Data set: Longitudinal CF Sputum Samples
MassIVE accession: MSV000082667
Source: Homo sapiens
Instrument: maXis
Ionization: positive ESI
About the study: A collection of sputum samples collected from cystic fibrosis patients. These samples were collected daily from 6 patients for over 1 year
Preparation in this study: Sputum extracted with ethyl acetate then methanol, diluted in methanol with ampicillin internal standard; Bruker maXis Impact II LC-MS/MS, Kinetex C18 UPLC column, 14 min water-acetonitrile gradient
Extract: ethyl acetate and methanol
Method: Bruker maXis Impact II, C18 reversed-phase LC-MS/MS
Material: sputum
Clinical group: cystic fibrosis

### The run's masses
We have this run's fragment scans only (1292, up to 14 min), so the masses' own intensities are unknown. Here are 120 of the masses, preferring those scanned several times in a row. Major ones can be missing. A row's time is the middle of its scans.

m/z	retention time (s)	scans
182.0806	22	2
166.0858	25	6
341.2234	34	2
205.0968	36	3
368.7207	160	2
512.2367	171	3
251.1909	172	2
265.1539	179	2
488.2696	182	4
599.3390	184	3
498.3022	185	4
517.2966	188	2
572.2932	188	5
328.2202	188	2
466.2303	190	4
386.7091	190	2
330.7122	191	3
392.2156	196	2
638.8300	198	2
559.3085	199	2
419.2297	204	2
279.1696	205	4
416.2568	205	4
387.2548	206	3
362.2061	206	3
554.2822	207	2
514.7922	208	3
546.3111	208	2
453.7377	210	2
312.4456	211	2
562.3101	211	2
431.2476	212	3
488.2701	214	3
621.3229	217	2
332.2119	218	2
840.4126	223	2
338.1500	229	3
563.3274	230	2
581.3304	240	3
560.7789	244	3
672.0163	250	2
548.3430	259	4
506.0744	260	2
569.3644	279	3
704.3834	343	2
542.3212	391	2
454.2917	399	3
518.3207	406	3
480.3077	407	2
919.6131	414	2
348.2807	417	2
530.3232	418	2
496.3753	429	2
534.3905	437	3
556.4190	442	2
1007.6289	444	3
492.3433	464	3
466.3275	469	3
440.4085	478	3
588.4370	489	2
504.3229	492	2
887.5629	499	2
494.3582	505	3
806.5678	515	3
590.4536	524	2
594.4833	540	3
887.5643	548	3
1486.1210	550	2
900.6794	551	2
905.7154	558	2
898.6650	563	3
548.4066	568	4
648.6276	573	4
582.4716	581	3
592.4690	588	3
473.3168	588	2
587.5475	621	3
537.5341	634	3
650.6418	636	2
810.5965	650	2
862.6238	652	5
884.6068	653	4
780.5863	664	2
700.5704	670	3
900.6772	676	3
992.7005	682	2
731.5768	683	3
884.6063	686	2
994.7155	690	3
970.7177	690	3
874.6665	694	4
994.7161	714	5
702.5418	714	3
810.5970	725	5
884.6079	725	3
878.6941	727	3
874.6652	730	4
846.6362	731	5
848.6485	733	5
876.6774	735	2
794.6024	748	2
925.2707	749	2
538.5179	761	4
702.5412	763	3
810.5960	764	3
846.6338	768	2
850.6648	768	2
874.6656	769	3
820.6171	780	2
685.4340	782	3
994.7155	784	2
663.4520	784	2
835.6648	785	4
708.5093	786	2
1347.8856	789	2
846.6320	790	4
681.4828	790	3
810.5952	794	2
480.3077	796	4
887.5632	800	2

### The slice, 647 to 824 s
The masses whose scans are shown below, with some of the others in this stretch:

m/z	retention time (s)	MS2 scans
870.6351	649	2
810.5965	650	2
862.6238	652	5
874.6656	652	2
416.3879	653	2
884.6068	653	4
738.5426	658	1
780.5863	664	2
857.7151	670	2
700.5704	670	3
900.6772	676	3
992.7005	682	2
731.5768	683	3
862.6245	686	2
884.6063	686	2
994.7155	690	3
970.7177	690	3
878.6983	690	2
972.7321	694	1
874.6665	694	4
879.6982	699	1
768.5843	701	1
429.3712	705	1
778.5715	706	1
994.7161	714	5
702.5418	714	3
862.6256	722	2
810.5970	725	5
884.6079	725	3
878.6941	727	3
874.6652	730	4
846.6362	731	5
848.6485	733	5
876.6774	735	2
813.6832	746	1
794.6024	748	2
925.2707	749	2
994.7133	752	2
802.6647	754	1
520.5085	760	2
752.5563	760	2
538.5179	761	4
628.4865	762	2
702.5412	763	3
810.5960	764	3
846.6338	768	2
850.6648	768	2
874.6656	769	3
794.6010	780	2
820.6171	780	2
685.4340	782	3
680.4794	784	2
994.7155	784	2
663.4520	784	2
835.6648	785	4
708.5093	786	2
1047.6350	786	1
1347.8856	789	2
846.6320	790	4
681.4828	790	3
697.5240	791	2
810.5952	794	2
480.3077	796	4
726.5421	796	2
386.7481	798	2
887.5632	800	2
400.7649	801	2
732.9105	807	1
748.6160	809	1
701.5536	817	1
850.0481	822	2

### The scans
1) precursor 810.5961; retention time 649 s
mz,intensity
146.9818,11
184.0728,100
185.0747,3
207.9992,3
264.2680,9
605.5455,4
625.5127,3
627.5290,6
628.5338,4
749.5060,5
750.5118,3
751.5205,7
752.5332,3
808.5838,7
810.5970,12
Ion C46H85NO8P+, likely [M+H]+ of C46H84NO8P; structure open. Likely class: Glycerophospholipids.
Assigned peaks:
  264.2680 = C18H34N+
  810.5970 = precursor

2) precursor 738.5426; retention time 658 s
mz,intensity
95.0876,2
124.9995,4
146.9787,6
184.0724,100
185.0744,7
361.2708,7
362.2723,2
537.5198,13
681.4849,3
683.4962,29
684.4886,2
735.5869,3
Ion C42H77NO7P+, likely [M+H]+ of C42H76NO7P; structure open. Likely class: Glycerophospholipids.
Assigned peaks:
  683.4962 = C39H72O7P+ (C3H5N lost)

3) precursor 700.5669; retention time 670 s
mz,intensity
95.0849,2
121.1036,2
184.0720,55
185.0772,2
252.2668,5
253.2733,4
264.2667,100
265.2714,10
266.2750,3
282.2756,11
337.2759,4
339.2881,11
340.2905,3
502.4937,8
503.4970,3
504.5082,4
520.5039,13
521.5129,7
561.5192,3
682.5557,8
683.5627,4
Lipid: HexCer 18:1;O2/16:0 (C40H77NO8, [M+H]+).
Assigned peaks:
  339.2881 = C21H39O3+

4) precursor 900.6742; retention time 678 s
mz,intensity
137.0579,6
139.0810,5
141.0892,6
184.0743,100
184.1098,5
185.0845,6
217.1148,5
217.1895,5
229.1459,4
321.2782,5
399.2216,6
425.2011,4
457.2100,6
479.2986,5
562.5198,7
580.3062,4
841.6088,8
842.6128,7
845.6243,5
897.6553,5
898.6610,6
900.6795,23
Ion formula C52H96NNaO7P+; adduct and structure open. This ion alone may not settle the call.
Assigned peaks:
  137.0579 = C6H10NaO2+
  141.0892 = C6H14NaO2+
  321.2782 = C21H37O2+
  841.6088 = C49H87NaO7P+ (C3H9N lost)
  900.6795 = precursor

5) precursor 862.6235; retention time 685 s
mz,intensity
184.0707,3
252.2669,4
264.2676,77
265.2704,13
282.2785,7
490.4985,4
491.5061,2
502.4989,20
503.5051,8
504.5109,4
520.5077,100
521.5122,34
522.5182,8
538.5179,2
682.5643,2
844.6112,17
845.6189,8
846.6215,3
[M+H]+ of Hex2Cer 18:1;O2/16:0, C46H87NO13; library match, given at the level the spectrum supports.
Assigned peaks:
  252.2669 = C17H34N+
  264.2676 = C18H34N+
  282.2785 = C18H36NO+
  490.4985 = C33H64NO+
  502.4989 = C34H64NO+
  504.5109 = C34H66NO+
  520.5077 = C34H66NO2+
  538.5179 = C34H68NO3+

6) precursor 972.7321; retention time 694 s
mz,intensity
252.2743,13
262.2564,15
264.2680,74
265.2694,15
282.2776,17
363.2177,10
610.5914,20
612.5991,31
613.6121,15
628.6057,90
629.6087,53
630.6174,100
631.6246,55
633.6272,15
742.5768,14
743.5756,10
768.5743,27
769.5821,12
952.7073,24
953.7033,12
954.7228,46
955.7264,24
Ion C54H102NO13+, likely [M+H]+ of C54H101NO13; structure open. Likely class: Sphingolipids.
Assigned peaks:
  264.2680 = C18H34N+
  282.2776 = C18H36NO+
  363.2177 = C24H29NO2+•
  610.5914 = C42H76NO+
  613.6121 = C39H81O4+
  630.6174 = C42H80NO2+
  768.5743 = C44H80O10+•
  769.5821 = C44H81O10+
  954.7228 = C54H100NO12+ (H2O lost)
  955.7264 = C54H101NO12+•

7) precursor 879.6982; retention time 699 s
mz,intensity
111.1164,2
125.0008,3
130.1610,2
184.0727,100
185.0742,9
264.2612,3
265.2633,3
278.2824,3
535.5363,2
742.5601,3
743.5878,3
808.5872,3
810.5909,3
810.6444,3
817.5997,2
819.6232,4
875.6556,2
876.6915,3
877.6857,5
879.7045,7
Probably PC O-44:5, C52H96NO7P, as [M+H]+. What was isolated is the M+1 isotope of that ion.

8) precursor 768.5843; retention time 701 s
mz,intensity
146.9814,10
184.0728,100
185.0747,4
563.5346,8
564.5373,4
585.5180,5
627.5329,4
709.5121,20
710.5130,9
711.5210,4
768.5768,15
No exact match. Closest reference: PC 36:1 ([M+Na]+ 810.5983), shifted by -42.0106 (-C2H2O). 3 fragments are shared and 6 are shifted. So [M+Na]+ of C42H84NO7P. The formula is firmer than the structure.
Assigned peaks:
  146.9814 = C2H5NaO4P+
  563.5346 = C35H72NaO3+
  585.5180 = C37H70NaO3+ (C5H14NO4P lost)
  709.5121 = C39H75NaO7P+ (C3H9N lost)
  768.5768 = precursor

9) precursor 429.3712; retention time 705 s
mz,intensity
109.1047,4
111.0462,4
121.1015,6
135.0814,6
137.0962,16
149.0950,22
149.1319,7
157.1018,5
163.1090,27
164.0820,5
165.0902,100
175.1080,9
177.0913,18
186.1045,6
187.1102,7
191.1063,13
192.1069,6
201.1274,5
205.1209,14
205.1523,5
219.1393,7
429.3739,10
Ion formula C29H49O2+; adduct and structure open. Likely class: Prenol lipids.
Ranked candidates for C29H48O2 [M+H]+:
  Cc1c(C)c2c(c(C)c1O)CCC(C)(C=CCC(C)CCCC(C)CCCC(C)C)O2 26%
  other 74%
Assigned peaks:
  121.1015 = C9H13+
  137.0962 = C9H13O+
  149.0950 = C10H13O+
  149.1319 = C11H17+
  157.1018 = C12H13+
  165.0902 = C10H13O2+
  177.0913 = C11H13O2+
  191.1063 = C12H15O2+
  201.1274 = C14H17O+
  205.1209 = C13H17O2+
  429.3739 = precursor

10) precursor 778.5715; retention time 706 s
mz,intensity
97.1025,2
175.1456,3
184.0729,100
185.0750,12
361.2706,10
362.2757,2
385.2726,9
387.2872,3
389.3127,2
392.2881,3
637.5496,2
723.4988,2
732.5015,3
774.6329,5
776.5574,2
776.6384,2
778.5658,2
Ion formula C45H81NO7P+; adduct and structure open. Likely class: Glycerophospholipids.
Assigned peaks:
  385.2726 = C25H37O3+
  778.5658 = precursor

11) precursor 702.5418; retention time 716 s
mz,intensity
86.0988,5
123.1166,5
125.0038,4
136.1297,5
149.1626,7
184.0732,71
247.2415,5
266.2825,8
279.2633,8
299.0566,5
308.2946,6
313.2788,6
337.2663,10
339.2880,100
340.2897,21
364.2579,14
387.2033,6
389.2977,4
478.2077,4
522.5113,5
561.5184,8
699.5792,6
Ion formula C39H77NO7P+; adduct and structure open. Likely class: Glycerophospholipids.
Assigned peaks:
  123.1166 = C9H15+
  247.2415 = C18H31+
  266.2825 = C18H36N+
  308.2946 = C20H38NO+
  339.2880 = C21H39O3+

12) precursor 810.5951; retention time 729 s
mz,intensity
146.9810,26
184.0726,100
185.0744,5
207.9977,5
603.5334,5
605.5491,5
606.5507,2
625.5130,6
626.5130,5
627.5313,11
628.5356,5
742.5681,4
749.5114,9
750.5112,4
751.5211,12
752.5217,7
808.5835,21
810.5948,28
Ion formula C44H86NNaO8P+; adduct and structure open. Likely class: Glycerophospholipids.
Assigned peaks:
  146.9810 = C2H5NaO4P+
  207.9977 = C3H8NNaO6P+
  751.5211 = C41H77NaO8P+ (C3H9N lost)
  810.5948 = precursor

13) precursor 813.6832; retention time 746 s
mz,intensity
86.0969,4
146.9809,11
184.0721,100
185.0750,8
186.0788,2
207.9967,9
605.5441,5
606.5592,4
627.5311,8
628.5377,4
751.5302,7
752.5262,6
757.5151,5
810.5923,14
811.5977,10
Ion C47H94N2O6P+, likely [M+H]+ of C47H93N2O6P; structure open. Likely class: Sphingolipids.

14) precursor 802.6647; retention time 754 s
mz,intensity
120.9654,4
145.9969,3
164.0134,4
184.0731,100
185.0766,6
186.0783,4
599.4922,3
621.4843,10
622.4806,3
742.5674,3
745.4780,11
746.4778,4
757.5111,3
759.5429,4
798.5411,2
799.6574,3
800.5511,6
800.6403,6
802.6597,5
ether phosphatidylcholine; PC O-38:1; C46H92NO7P; [M+H]+.
Assigned peaks:
  621.4843 = C34H70O7P+ (C12H23N lost)
  802.6597 = precursor

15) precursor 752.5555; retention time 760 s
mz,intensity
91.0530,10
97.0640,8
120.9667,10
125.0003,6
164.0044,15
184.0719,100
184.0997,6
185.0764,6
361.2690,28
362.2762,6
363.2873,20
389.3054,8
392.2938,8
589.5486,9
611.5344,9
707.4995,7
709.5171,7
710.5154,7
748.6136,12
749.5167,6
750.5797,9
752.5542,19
Ion formula C41H80NNaO7P+; adduct and structure open. This ion alone may not settle the call.
Assigned peaks:
  97.0640 = C6H9O+
  361.2690 = C21H38NaO3+
  389.3054 = C25H41O3+
  392.2938 = C27H38NO+
  611.5344 = C39H72NaO3+ (C2H8NO4P lost)
  707.4995 = C39H73NaO7P+ (C2H7N lost)
  752.5542 = precursor

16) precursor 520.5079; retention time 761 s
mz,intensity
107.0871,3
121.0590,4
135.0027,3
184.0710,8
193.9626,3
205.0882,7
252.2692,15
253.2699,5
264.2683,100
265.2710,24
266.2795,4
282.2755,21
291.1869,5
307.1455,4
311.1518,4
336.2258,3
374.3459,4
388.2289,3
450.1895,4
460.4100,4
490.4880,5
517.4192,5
Cer 18:1;O2/16:0, C34H67NO3, [M+H-H2O]+; ceramide by its class-specific fragments.
Assigned peaks:
  264.2683 = C18H34N+

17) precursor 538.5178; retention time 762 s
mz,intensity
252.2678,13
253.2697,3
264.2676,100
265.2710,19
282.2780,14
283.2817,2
Appears at about the same time as scan 16, and the two masses fit one molecule, C34H67NO3, as [M+H-H2O]+ there and [M+H]+ here. Level 3: Cer 18:1;O2/16:0 | C34H67NO3 | [M+H]+.
Assigned peaks:
  252.2678 = C17H34N+
  264.2676 = C18H34N+
  282.2780 = C18H36NO+

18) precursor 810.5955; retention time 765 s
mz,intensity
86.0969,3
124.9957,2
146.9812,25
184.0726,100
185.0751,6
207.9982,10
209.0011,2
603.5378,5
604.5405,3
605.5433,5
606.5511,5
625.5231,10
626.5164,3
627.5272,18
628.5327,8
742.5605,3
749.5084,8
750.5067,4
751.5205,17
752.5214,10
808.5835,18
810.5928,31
Ion formula C44H86NNaO8P+; adduct and structure open. Likely class: Glycerophospholipids.
Assigned peaks:
  146.9812 = C2H5NaO4P+
  207.9982 = C3H8NNaO6P+
  751.5205 = C41H77NaO8P+ (C3H9N lost)
  752.5214 = C40H76NNaO8P+ (C4H10 lost)
  810.5928 = precursor

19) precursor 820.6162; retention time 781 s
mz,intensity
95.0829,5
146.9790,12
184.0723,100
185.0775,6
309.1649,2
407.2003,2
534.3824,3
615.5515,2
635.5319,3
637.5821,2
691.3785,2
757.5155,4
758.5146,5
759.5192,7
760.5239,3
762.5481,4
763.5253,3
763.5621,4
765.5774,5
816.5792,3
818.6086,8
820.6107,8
Ion formula C46H88NNaO7P+; adduct and structure open. This ion alone may not settle the call.

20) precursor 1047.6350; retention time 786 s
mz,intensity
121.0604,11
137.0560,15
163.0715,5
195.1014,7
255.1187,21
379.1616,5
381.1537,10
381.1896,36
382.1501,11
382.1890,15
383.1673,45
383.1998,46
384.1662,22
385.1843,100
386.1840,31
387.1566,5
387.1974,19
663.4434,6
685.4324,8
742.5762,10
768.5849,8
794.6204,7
Ion formula probably C56H91N2O16+.
Ranked candidates for C56H87NO16 [M+NH4]+:
  COC1CC2CCC(C)C(O)(O2)C(=O)C(=O)N2CCCCC2C(=O)OC(C(C)CC2CCC(OC(=O)C(C)(CO)CO)C(OC)C2)CC(=O)C(C)C=C(C)C(O)C(CO)C(=O)C(C)CC(C)C=CC=CC=C1C 10%
  COC1CC2CCC(C)C(=O)C(O)(O2)C(=O)N2CCCCC2C(=O)OC(C(C)CC2CCC(OC(=O)C(C)(CO)CO)C(OC)C2)CC(=O)C(C)C=C(C)C(O)C(OC)C(=O)C(C)CC(C)C=CC=CC=C1C 9%
  COC1CC(CC(C)C2CC(=O)C(C)C=C(C)C(O)C(CO)C(=O)C(C)CC(C)C=CC=CC=C(C)C(CO)CC3CCC(C)C(O)(O3)C(=O)C(=O)N3CCCCC3C(=O)O2)CCC1OC(=O)C(C)(CO)CO 7%
  Temsirolimus, COC1CC2CCC(C)C(O)(O2)C(=O)C(=O)N2CCCCC2C(=O)OC(C(C)CC2CCC(OC(=O)C(C)(CO)CO)C(OC)C2)CC(=O)C(C)=CC(C)C(O)C(OC)C(=O)C(C)CC(C)C=CC=CC=C1C 5%
  COC1CC(CC(C)C2CC(=O)C(C)C=C(C)C(O)C(OC)C(=O)C(C)CC(C)C=CC=CC=C(C)C(OCC3COC(CO)CO3)CC3CCC(C)C(O)(O3)C(=O)C(=O)N3CCCCC3C(=O)O2)CCC1O 4%
  other 65%
Assigned peaks:
  121.0604 = C3H9N2O3+
  137.0560 = C3H9N2O4+
  163.0715 = C5H11N2O4+
  195.1014 = C11H15O3+
  255.1187 = C8H19N2O7+
  381.1537 = C19H25O8+
  381.1896 = C20H29O7+
  382.1501 = C18H24NO8+
  382.1890 = C22H26N2O4+•
  383.1673 = C29H21N+•
  384.1662 = C21H24N2O5+•
  385.1843 = C19H29O8+
  386.1840 = C21H26N2O5+•
  387.1566 = C25H23O4+
  387.1974 = C14H31N2O10+
  685.4324 = C33H65O14+
  742.5762 = C49H76NO4+

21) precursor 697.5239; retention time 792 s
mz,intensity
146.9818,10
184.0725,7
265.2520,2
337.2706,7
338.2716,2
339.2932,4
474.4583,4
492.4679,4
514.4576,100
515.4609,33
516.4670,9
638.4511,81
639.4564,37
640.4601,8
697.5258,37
Ion C37H75N2NaO6P+, likely [M+Na]+ of C37H75N2O6P; structure open. Likely class: Sphingolipids.
Assigned peaks:
  146.9818 = C2H5NaO4P+
  337.2706 = C19H38NaO3+
  514.4576 = C32H61NNaO2+ (C5H14NO4P lost)
  638.4511 = C34H66NNaO6P+ (C3H9N lost)
  697.5258 = precursor

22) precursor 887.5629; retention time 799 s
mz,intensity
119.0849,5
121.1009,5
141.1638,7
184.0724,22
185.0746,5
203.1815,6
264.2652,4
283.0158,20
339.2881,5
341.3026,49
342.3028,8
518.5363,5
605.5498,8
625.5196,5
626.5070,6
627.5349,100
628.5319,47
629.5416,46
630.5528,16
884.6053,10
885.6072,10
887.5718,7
Tentatively the lipid PI 38:4 (C47H83O13P, [M+H]+).
Assigned peaks:
  119.0849 = C9H11+
  121.1009 = C9H13+
  141.1638 = C10H21+
  283.0158 = C15H8O4P+
  339.2881 = C21H39O3+
  605.5498 = C39H73O4+
  625.5196 = C41H69O4+
  627.5349 = C41H71O4+
  887.5718 = precursor

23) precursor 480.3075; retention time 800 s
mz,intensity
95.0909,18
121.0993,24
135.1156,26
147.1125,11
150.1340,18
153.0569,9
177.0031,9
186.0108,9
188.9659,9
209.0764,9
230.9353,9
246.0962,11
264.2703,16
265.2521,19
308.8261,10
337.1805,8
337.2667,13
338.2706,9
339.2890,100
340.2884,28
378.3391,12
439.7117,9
[M+H]+ of LPE 18:1, C23H46NO7P (rule-based lipid annotation). The chain is known only by its carbons and double bonds.
Assigned peaks:
  135.1156 = C10H15+
  265.2521 = C18H33O+
  339.2890 = C21H39O3+ (C2H8NO4P lost)

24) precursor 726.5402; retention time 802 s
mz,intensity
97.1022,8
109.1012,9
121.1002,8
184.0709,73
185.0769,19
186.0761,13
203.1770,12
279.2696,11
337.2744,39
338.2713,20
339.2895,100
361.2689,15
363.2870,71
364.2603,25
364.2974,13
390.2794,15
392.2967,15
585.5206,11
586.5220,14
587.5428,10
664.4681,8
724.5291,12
Ion formula probably C41H77NO7P+. Likely class: Glycerophospholipids.
Assigned peaks:
  109.1012 = C8H13+
  121.1002 = C9H13+
  339.2895 = C21H39O3+
  363.2870 = C23H39O3+
  364.2603 = C18H39NO4P+
  390.2794 = C27H36NO+
  585.5206 = C39H69O3+ (C2H8NO4P lost)
  664.4681 = C38H67NO6P+

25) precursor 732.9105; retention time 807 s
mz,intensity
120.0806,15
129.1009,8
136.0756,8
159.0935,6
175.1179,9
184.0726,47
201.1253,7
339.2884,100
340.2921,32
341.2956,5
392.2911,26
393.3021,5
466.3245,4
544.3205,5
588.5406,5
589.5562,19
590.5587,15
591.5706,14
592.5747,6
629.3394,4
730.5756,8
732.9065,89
Fragments with one fitting formula: 136.0756 C8H10NO+, 120.0806 C8H10N+.

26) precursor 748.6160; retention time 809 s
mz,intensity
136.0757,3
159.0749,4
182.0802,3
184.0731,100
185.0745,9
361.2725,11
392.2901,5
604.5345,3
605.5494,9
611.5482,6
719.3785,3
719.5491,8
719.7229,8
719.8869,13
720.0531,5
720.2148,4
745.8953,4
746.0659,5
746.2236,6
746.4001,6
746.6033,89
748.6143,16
ether phosphatidylcholine; PC O-34:0; C42H86NO7P; [M+H]+.
Assigned peaks:
  361.2725 = C23H37O3+
  392.2901 = C20H43NO4P+
  605.5494 = C39H73O4+
  748.6143 = precursor

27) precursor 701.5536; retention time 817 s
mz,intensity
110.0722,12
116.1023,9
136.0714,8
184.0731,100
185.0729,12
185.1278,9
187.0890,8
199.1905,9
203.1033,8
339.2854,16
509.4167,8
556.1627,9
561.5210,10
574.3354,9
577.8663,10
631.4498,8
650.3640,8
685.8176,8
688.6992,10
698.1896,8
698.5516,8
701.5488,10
SM 34:2;O2, C39H77N2O6P, [M+H]+; sphingomyelin by its class-specific fragments.
Assigned peaks:
  185.1278 = C9H17N2O2+

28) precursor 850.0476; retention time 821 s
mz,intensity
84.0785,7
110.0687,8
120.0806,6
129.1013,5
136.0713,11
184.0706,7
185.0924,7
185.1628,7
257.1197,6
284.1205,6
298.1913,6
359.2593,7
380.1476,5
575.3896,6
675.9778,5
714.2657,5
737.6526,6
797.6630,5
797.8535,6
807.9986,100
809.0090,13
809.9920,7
Precursor loses C3H6 to 807.9986. Fragments with one fitting formula: 120.0806 C8H10N+.

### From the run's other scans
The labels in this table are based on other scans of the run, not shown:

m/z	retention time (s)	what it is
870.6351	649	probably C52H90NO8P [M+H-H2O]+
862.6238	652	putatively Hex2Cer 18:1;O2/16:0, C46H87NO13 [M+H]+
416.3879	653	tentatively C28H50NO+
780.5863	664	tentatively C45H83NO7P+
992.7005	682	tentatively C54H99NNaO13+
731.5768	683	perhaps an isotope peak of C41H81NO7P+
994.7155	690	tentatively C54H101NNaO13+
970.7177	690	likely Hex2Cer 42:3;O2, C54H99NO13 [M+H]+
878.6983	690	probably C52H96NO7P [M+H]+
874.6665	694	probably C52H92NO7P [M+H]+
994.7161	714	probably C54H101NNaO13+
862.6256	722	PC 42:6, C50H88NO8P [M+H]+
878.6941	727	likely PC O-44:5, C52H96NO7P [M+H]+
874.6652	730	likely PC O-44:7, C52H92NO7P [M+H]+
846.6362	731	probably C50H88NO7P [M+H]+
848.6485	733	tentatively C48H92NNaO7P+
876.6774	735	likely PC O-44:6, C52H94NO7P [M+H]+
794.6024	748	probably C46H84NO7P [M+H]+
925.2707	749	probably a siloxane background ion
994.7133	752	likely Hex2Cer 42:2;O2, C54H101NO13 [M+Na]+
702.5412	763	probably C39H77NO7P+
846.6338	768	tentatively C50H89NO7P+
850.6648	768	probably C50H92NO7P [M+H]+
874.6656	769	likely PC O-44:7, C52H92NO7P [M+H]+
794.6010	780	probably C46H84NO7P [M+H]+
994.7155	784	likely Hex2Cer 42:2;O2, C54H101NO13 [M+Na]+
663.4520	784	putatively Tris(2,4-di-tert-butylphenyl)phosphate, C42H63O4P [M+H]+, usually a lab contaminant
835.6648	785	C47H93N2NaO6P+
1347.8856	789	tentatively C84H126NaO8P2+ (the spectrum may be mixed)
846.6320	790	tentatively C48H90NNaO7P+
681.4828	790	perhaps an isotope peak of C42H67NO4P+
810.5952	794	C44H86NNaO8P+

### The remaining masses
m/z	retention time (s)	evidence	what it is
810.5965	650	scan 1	probably C46H84NO8P [M+H]+
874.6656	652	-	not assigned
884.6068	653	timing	probably [M+Na]+ of the molecule that gives 862.6238 (putatively Hex2Cer 18:1;O2/16:0)
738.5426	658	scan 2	probably C42H76NO7P [M+H]+
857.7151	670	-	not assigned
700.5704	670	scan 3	HexCer 18:1;O2/16:0, C40H77NO8 [M+H]+
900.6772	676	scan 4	probably C52H96NNaO7P+
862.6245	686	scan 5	putatively Hex2Cer 18:1;O2/16:0, C46H87NO13 [M+H]+
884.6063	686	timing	probably [M+Na]+ of the molecule that gives 862.6245 (putatively Hex2Cer 18:1;O2/16:0)
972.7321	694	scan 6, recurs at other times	probably C54H101NO13 [M+H]+ (perhaps background, or a peak's tail)
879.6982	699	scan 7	perhaps an isotope peak of C52H97NO7P+
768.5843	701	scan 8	probably C42H84NO7P [M+Na]+
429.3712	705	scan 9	C29H49O2+
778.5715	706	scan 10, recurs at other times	C45H81NO7P+ (perhaps background, or a peak's tail)
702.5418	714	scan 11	C39H77NO7P+
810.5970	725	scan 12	C44H86NNaO8P+
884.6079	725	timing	probably [M+Na]+ of the molecule that gives 862.6256 (PC 42:6)
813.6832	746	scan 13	probably C47H93N2O6P [M+H]+
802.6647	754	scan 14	PC O-38:1, C46H92NO7P [M+H]+
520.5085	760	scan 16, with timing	probably [M+H-H2O]+ of the molecule that gives 538.5179 (Cer 18:1;O2/16:0)
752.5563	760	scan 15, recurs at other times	probably C41H80NNaO7P+ (perhaps background, or a peak's tail)
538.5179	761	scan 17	Cer 18:1;O2/16:0, C34H67NO3 [M+H]+
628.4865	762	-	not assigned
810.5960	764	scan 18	C44H86NNaO8P+
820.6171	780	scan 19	probably C46H88NNaO7P+
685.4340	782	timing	probably [M+Na]+ of the molecule that gives 663.4520 (putatively Tris(2,4-di-tert-butylphenyl)phosphate), usually a lab contaminant
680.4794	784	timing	probably [M+NH4]+ of the molecule that gives 663.4520 (putatively Tris(2,4-di-tert-butylphenyl)phosphate), usually a lab contaminant
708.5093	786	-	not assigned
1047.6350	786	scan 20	tentatively C56H91N2O16+
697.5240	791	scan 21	probably C37H75N2O6P [M+Na]+
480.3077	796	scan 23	LPE 18:1, C23H46NO7P [M+H]+
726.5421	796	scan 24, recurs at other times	tentatively C41H77NO7P+ (perhaps background, or a peak's tail)
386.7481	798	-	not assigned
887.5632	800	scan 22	tentatively PI 38:4, C47H83O13P [M+H]+
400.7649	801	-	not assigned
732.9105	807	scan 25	not assigned
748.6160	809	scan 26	PC O-34:0, C42H86NO7P [M+H]+
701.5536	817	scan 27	SM 34:2;O2, C39H77N2O6P [M+H]+
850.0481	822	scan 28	not assigned

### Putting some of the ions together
- At 652 s, 2 masses probably come from one molecule, putatively Hex2Cer 18:1;O2/16:0 (C46H87NO13): 862.6238 [M+H]+ and 884.6068 [M+Na]+.
- At 686 s, 2 masses probably come from one molecule, putatively Hex2Cer 18:1;O2/16:0 (C46H87NO13): 862.6245 [M+H]+ and 884.6063 [M+Na]+.
- At 722 s, 2 masses probably come from one molecule, PC 42:6 (C50H88NO8P): 862.6256 [M+H]+ and 884.6079 [M+Na]+.
- At 761 s, 2 masses probably come from one molecule, Cer 18:1;O2/16:0 (C34H67NO3): 538.5179 [M+H]+ and 520.5085 [M+H-H2O]+.
- At 784 s, 3 masses probably come from one molecule, putatively Tris(2,4-di-tert-butylphenyl)phosphate (C42H63O4P), usually a lab contaminant: 663.4520 [M+H]+, 685.4340 [M+Na]+ and 680.4794 [M+NH4]+.